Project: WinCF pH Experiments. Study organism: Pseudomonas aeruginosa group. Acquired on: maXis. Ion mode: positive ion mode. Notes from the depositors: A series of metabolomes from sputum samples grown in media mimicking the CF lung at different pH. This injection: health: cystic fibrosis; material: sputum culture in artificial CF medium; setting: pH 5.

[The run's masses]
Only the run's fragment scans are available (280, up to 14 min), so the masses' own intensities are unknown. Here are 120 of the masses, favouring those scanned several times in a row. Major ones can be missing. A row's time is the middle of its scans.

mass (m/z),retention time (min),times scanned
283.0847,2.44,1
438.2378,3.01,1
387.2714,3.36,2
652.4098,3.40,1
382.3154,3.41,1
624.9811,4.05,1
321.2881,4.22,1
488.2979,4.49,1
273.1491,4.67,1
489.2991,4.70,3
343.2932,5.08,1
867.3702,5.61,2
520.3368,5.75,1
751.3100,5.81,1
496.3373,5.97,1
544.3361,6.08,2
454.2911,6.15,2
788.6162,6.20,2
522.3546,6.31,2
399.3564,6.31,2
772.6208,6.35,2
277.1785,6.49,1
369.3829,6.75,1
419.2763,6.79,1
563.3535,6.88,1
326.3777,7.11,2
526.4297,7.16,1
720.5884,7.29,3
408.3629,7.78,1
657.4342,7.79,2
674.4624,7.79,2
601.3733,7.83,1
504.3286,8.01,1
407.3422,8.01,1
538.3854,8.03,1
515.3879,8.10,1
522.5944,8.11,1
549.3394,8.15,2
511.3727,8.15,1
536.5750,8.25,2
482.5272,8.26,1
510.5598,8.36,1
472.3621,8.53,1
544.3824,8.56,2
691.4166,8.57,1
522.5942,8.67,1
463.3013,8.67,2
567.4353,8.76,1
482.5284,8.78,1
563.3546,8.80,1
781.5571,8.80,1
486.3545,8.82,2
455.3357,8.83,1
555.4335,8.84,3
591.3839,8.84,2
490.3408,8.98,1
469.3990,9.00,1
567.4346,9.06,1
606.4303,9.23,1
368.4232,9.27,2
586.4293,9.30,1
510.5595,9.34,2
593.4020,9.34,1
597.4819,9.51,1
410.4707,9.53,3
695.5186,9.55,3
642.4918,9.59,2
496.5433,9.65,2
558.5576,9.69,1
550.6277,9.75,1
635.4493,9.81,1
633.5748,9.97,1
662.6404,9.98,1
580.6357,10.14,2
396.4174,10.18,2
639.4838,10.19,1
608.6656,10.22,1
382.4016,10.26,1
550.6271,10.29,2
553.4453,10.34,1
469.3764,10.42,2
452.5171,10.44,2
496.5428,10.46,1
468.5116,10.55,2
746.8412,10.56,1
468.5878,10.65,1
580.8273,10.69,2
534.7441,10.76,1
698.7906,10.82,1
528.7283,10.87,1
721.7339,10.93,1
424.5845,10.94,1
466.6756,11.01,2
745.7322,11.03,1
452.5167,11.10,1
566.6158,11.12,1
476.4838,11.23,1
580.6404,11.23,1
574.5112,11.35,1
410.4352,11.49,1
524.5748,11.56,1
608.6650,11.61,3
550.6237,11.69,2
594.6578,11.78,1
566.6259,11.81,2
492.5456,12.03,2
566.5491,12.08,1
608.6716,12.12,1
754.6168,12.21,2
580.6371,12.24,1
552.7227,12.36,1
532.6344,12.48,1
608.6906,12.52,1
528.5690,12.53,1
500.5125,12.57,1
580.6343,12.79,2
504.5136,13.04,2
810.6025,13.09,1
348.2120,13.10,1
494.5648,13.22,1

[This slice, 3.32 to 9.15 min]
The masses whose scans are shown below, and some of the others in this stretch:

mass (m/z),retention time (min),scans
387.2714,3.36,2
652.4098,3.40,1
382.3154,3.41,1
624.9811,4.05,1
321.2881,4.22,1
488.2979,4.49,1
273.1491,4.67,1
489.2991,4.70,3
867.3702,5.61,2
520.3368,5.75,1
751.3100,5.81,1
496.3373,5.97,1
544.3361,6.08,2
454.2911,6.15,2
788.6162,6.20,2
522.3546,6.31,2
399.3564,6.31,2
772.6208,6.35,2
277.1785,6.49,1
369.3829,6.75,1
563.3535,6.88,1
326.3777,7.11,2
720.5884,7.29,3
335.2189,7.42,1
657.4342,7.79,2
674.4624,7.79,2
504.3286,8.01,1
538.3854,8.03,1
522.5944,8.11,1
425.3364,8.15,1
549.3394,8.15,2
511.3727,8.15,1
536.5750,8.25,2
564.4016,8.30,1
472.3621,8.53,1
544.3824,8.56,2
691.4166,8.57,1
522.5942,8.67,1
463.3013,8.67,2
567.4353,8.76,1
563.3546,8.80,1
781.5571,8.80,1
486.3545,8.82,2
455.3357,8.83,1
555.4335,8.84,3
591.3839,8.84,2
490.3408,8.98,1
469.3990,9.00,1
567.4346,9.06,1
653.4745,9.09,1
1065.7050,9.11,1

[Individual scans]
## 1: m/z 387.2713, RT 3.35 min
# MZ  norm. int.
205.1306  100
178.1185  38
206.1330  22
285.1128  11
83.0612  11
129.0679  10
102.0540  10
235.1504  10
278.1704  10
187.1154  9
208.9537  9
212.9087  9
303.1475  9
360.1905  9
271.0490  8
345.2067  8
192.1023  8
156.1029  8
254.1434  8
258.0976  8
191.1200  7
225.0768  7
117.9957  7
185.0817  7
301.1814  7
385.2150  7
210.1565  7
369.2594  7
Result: The ion is C20H36N4NaO2+. This scan alone may not settle the call.
Assigned peaks:
- m/z 83.0612 C4H7N2+
- m/z 102.0540 C4H8NO2+
- m/z 187.1154 C5H16N4NaO2+
- m/z 192.1023 C11H14NO2+
- m/z 205.1306 C10H18N2NaO+
- m/z 210.1565 C9H21N3NaO+

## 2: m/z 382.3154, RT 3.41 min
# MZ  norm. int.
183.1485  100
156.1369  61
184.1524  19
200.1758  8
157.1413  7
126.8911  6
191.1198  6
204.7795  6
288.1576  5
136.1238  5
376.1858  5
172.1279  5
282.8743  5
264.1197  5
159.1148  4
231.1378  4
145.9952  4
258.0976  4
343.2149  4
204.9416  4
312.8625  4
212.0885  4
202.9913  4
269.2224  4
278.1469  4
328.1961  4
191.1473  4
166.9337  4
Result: Ion formula probably C20H40N5O2+. This ion alone may not settle the call.
Assigned peaks:
- m/z 183.1485 C10H19N2O+
- m/z 200.1758 C10H22N3O+

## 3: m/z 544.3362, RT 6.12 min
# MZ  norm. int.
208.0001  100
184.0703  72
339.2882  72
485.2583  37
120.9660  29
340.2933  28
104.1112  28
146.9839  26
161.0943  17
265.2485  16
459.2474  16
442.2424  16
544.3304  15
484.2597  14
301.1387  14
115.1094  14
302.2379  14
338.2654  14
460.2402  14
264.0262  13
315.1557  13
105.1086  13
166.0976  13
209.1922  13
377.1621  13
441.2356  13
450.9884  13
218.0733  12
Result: Ion formula probably C28H51NO7P+. This scan alone may not settle the call.

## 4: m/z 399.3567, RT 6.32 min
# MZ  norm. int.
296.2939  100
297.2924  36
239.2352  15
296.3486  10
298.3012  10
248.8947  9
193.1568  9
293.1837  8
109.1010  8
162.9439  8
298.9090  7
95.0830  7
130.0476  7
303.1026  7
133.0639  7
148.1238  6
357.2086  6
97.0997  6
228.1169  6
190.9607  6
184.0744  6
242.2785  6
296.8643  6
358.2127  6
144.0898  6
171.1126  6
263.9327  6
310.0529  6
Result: Likely formula C23H46N2O3 ([M+H]+, ion C23H47N2O3+). Class: Carboxylic acids and derivatives.
Possible structures for C23H46N2O3 [M+H]+ (probability):
- 49% pendecamaine, CCCCCCCCCCCCCCCC(=O)NCCC[N+](C)(C)CC(=O)[O-]
- 51% something else
Assigned peaks:
- m/z 109.1010 C8H13+
- m/z 133.0639 C9H9O+
- m/z 171.1126 C8H15N2O2+
- m/z 239.2352 C16H31O+
- m/z 296.2939 C19H38NO+

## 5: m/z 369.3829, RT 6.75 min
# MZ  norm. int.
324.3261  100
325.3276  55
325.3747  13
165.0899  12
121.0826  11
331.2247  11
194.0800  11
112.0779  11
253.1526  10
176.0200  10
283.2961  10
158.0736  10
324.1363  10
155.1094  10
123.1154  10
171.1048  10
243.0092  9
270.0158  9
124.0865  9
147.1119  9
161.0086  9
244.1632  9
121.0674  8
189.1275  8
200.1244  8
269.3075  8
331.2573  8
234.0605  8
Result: Ion formula probably C23H49N2O+. Much of the strong signal is not assigned to this ion.

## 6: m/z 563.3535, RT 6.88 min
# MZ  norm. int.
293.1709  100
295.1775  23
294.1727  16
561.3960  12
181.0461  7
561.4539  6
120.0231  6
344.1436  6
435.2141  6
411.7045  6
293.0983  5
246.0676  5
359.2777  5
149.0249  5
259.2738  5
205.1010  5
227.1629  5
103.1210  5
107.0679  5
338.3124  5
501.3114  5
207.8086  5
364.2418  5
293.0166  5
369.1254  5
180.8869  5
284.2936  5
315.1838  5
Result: Candidate ion formulas, none certain: C27H51N2O10+, score 0.11.

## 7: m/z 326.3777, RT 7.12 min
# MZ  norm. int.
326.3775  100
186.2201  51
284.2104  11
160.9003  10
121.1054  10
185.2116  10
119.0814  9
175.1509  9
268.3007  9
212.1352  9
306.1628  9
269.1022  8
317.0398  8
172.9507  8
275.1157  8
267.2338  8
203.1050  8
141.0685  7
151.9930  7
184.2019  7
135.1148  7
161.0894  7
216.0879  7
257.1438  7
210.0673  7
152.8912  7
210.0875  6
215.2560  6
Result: Ion formula probably C22H48N+.

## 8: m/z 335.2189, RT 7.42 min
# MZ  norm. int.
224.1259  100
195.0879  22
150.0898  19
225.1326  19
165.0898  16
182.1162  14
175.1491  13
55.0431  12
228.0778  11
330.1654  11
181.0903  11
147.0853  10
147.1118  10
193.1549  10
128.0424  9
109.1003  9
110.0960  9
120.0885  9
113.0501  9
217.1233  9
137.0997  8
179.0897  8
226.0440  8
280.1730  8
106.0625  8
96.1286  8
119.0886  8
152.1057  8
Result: Ion formula probably C18H32NaO4+. This spectrum alone may not be enough to confirm it. Much of the strong signal is not assigned to this ion.

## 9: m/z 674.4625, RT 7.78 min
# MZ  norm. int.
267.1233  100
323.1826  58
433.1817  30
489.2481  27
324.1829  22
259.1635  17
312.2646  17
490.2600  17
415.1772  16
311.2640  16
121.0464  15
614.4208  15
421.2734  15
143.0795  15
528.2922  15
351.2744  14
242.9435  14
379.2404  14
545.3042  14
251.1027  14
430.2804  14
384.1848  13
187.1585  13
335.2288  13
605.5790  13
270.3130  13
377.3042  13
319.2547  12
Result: Ion formula probably C39H64NO8+. This scan alone may not settle the call.

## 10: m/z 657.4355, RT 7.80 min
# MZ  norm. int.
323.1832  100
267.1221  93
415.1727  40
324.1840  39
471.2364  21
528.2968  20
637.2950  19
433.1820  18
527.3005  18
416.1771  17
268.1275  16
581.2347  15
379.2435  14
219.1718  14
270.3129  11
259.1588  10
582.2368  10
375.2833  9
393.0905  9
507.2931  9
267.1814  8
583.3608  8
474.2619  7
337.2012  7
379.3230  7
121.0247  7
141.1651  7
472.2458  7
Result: Ion formula probably C39H61O8+. This ion alone may not settle the call.
Assigned peaks:
- m/z 267.1221 C14H19O5+
- m/z 267.1814 C12H27O6+
- m/z 323.1832 C18H27O5+
- m/z 337.2012 C19H29O5+
- m/z 415.1727 C23H27O7+
- m/z 471.2364 C27H35O7+
- m/z 507.2931 C28H43O8+
- m/z 527.3005 C31H43O7+
- m/z 583.3608 C35H51O7+ loss of C4H10O

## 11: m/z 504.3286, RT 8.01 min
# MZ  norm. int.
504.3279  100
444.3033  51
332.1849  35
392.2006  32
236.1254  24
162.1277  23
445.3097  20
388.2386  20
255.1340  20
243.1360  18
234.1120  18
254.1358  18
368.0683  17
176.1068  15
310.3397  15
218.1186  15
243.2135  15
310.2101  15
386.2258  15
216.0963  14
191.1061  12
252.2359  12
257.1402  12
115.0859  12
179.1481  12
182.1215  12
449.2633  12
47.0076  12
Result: By mass alone: 162.1277 C11H16N+, 115.0859 C5H11N2O+.

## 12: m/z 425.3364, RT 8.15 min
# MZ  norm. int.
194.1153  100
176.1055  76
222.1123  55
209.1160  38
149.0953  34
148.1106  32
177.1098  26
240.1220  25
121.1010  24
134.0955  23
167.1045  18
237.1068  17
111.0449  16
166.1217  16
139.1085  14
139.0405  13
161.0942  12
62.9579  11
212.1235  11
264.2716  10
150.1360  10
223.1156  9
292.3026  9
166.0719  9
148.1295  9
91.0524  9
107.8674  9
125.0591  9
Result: Ion formula probably C24H45N2O4+. This scan alone may not settle the call.

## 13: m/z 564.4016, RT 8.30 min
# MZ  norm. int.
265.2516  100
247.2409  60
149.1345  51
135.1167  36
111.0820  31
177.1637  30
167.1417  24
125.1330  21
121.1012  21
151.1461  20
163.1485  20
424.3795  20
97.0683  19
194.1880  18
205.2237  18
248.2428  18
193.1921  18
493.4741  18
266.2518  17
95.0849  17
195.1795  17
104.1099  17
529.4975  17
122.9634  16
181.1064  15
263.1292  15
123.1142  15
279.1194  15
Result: By mass alone: 163.1485 C12H19+, 135.1167 C10H15+, 125.1330 C9H17+, 121.1012 C9H13+, 95.0849 C7H11+.

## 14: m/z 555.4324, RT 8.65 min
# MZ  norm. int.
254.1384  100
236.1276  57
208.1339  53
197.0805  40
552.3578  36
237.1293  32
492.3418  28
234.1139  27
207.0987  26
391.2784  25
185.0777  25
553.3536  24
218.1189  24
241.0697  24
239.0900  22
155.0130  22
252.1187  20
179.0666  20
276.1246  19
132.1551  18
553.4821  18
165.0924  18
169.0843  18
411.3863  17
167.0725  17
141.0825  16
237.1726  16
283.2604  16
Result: No confident match or formula.

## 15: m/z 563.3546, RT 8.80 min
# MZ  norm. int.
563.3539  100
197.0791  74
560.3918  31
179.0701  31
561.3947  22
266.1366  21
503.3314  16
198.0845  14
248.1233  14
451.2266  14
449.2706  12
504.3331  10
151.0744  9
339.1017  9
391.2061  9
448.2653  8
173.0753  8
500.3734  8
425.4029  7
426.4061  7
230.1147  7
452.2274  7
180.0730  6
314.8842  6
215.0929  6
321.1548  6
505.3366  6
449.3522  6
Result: Precursor loses C2H4O2 to 503.3314.

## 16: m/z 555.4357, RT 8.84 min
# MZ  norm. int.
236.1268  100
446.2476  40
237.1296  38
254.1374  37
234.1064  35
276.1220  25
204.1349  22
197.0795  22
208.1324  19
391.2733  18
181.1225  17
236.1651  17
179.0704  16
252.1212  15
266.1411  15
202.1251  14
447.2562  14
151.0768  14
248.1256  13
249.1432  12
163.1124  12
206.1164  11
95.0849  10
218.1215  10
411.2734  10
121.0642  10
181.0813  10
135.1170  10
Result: By mass alone: 163.1124 C11H15O+, 135.1170 C10H15+, 95.0849 C7H11+.

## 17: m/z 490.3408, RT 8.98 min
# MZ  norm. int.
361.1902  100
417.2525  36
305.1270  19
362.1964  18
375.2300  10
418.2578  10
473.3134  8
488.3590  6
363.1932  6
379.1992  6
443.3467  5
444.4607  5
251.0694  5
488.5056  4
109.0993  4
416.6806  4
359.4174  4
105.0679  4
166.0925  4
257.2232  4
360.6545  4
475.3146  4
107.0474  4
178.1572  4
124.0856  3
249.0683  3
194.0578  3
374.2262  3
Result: The ion is C31H44N3O2+. This scan alone may not settle the call.
Assigned peaks:
- m/z 305.1270 C19H17N2O2+
- m/z 361.1902 C23H25N2O2+
- m/z 417.2525 C27H33N2O2+ loss of C4H11N
- m/z 473.3134 C31H41N2O2+ loss of NH3

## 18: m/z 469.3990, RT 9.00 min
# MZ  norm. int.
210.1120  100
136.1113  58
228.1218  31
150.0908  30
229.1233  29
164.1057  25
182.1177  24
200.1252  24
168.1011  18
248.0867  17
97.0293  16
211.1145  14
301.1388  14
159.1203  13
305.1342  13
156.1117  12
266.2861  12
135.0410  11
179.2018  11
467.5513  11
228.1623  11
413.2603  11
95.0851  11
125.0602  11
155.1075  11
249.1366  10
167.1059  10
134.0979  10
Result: By mass alone: 155.1075 C9H15O2+, 136.1113 C9H14N+, 125.0602 C7H9O2+, 97.0293 C5H5O2+, 95.0851 C7H11+. Candidate ion formulas, none certain: C27H53N2O4+, score 0.29.

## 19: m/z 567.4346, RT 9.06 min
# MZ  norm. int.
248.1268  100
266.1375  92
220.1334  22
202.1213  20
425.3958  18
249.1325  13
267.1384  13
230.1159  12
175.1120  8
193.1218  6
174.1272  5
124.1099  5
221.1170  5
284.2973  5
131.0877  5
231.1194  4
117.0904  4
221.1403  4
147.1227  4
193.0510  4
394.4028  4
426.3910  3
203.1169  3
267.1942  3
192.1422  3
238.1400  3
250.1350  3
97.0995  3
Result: By mass alone: 174.1272 C12H16N+. Candidate ion formulas, none certain: C32H59N2O6+, score 0.12.

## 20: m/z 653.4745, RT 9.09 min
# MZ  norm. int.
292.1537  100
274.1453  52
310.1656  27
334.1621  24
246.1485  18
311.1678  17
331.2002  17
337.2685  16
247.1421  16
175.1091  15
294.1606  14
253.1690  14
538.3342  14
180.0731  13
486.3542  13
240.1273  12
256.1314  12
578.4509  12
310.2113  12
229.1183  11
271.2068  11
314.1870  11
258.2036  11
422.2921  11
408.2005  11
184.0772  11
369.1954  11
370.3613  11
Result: Candidate ion formulas, none certain: C36H65N2O8+, score 0.20.

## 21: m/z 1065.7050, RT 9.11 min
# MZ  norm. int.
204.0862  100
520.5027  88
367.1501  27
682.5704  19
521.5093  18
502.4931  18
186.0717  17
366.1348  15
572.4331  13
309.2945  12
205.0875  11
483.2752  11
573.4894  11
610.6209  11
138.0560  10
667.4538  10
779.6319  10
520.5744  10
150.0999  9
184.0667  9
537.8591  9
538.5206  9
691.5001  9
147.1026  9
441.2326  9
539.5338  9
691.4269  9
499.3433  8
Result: Likely formula C54H100N2O18 ([M+H]+, ion C54H101N2O18+).

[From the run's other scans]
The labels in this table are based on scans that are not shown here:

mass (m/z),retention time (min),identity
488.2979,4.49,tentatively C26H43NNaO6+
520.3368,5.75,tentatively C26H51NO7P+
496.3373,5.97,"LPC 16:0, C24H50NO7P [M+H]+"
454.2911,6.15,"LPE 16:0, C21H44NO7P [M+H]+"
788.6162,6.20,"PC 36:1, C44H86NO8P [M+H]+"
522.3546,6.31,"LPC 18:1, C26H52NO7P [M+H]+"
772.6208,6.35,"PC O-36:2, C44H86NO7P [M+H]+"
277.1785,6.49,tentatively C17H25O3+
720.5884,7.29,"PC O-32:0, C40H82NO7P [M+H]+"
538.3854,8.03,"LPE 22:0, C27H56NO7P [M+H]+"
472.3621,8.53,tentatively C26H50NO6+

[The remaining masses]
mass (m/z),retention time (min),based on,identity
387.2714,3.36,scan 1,probably C20H36N4NaO2+
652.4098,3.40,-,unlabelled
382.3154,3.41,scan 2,tentatively C20H40N5O2+
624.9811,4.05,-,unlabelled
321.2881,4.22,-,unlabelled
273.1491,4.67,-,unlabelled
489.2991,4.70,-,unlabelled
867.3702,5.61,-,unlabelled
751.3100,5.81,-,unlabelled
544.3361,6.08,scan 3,tentatively C28H51NO7P+
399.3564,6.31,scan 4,probably C23H46N2O3 [M+H]+
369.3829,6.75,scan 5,tentatively C23H49N2O+ (the spectrum may be mixed)
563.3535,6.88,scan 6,unlabelled
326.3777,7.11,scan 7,tentatively C22H48N+
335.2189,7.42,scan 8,tentatively C18H32NaO4+ (the spectrum may be mixed)
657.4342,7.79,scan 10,tentatively C39H61O8+
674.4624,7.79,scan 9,tentatively C39H64NO8+
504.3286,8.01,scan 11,unlabelled
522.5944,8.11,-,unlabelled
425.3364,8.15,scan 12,tentatively C24H45N2O4+
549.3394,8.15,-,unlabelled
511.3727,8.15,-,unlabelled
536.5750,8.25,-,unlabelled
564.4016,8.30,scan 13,unlabelled
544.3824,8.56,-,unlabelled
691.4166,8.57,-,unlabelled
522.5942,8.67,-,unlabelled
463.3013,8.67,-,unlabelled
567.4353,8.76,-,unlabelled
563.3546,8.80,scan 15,unlabelled
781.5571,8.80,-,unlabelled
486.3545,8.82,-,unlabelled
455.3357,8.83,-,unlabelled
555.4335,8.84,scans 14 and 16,unlabelled
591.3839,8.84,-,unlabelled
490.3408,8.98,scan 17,probably C31H44N3O2+
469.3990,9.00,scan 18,unlabelled
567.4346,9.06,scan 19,unlabelled
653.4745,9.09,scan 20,unlabelled
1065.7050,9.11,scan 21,probably C54H100N2O18 [M+H]+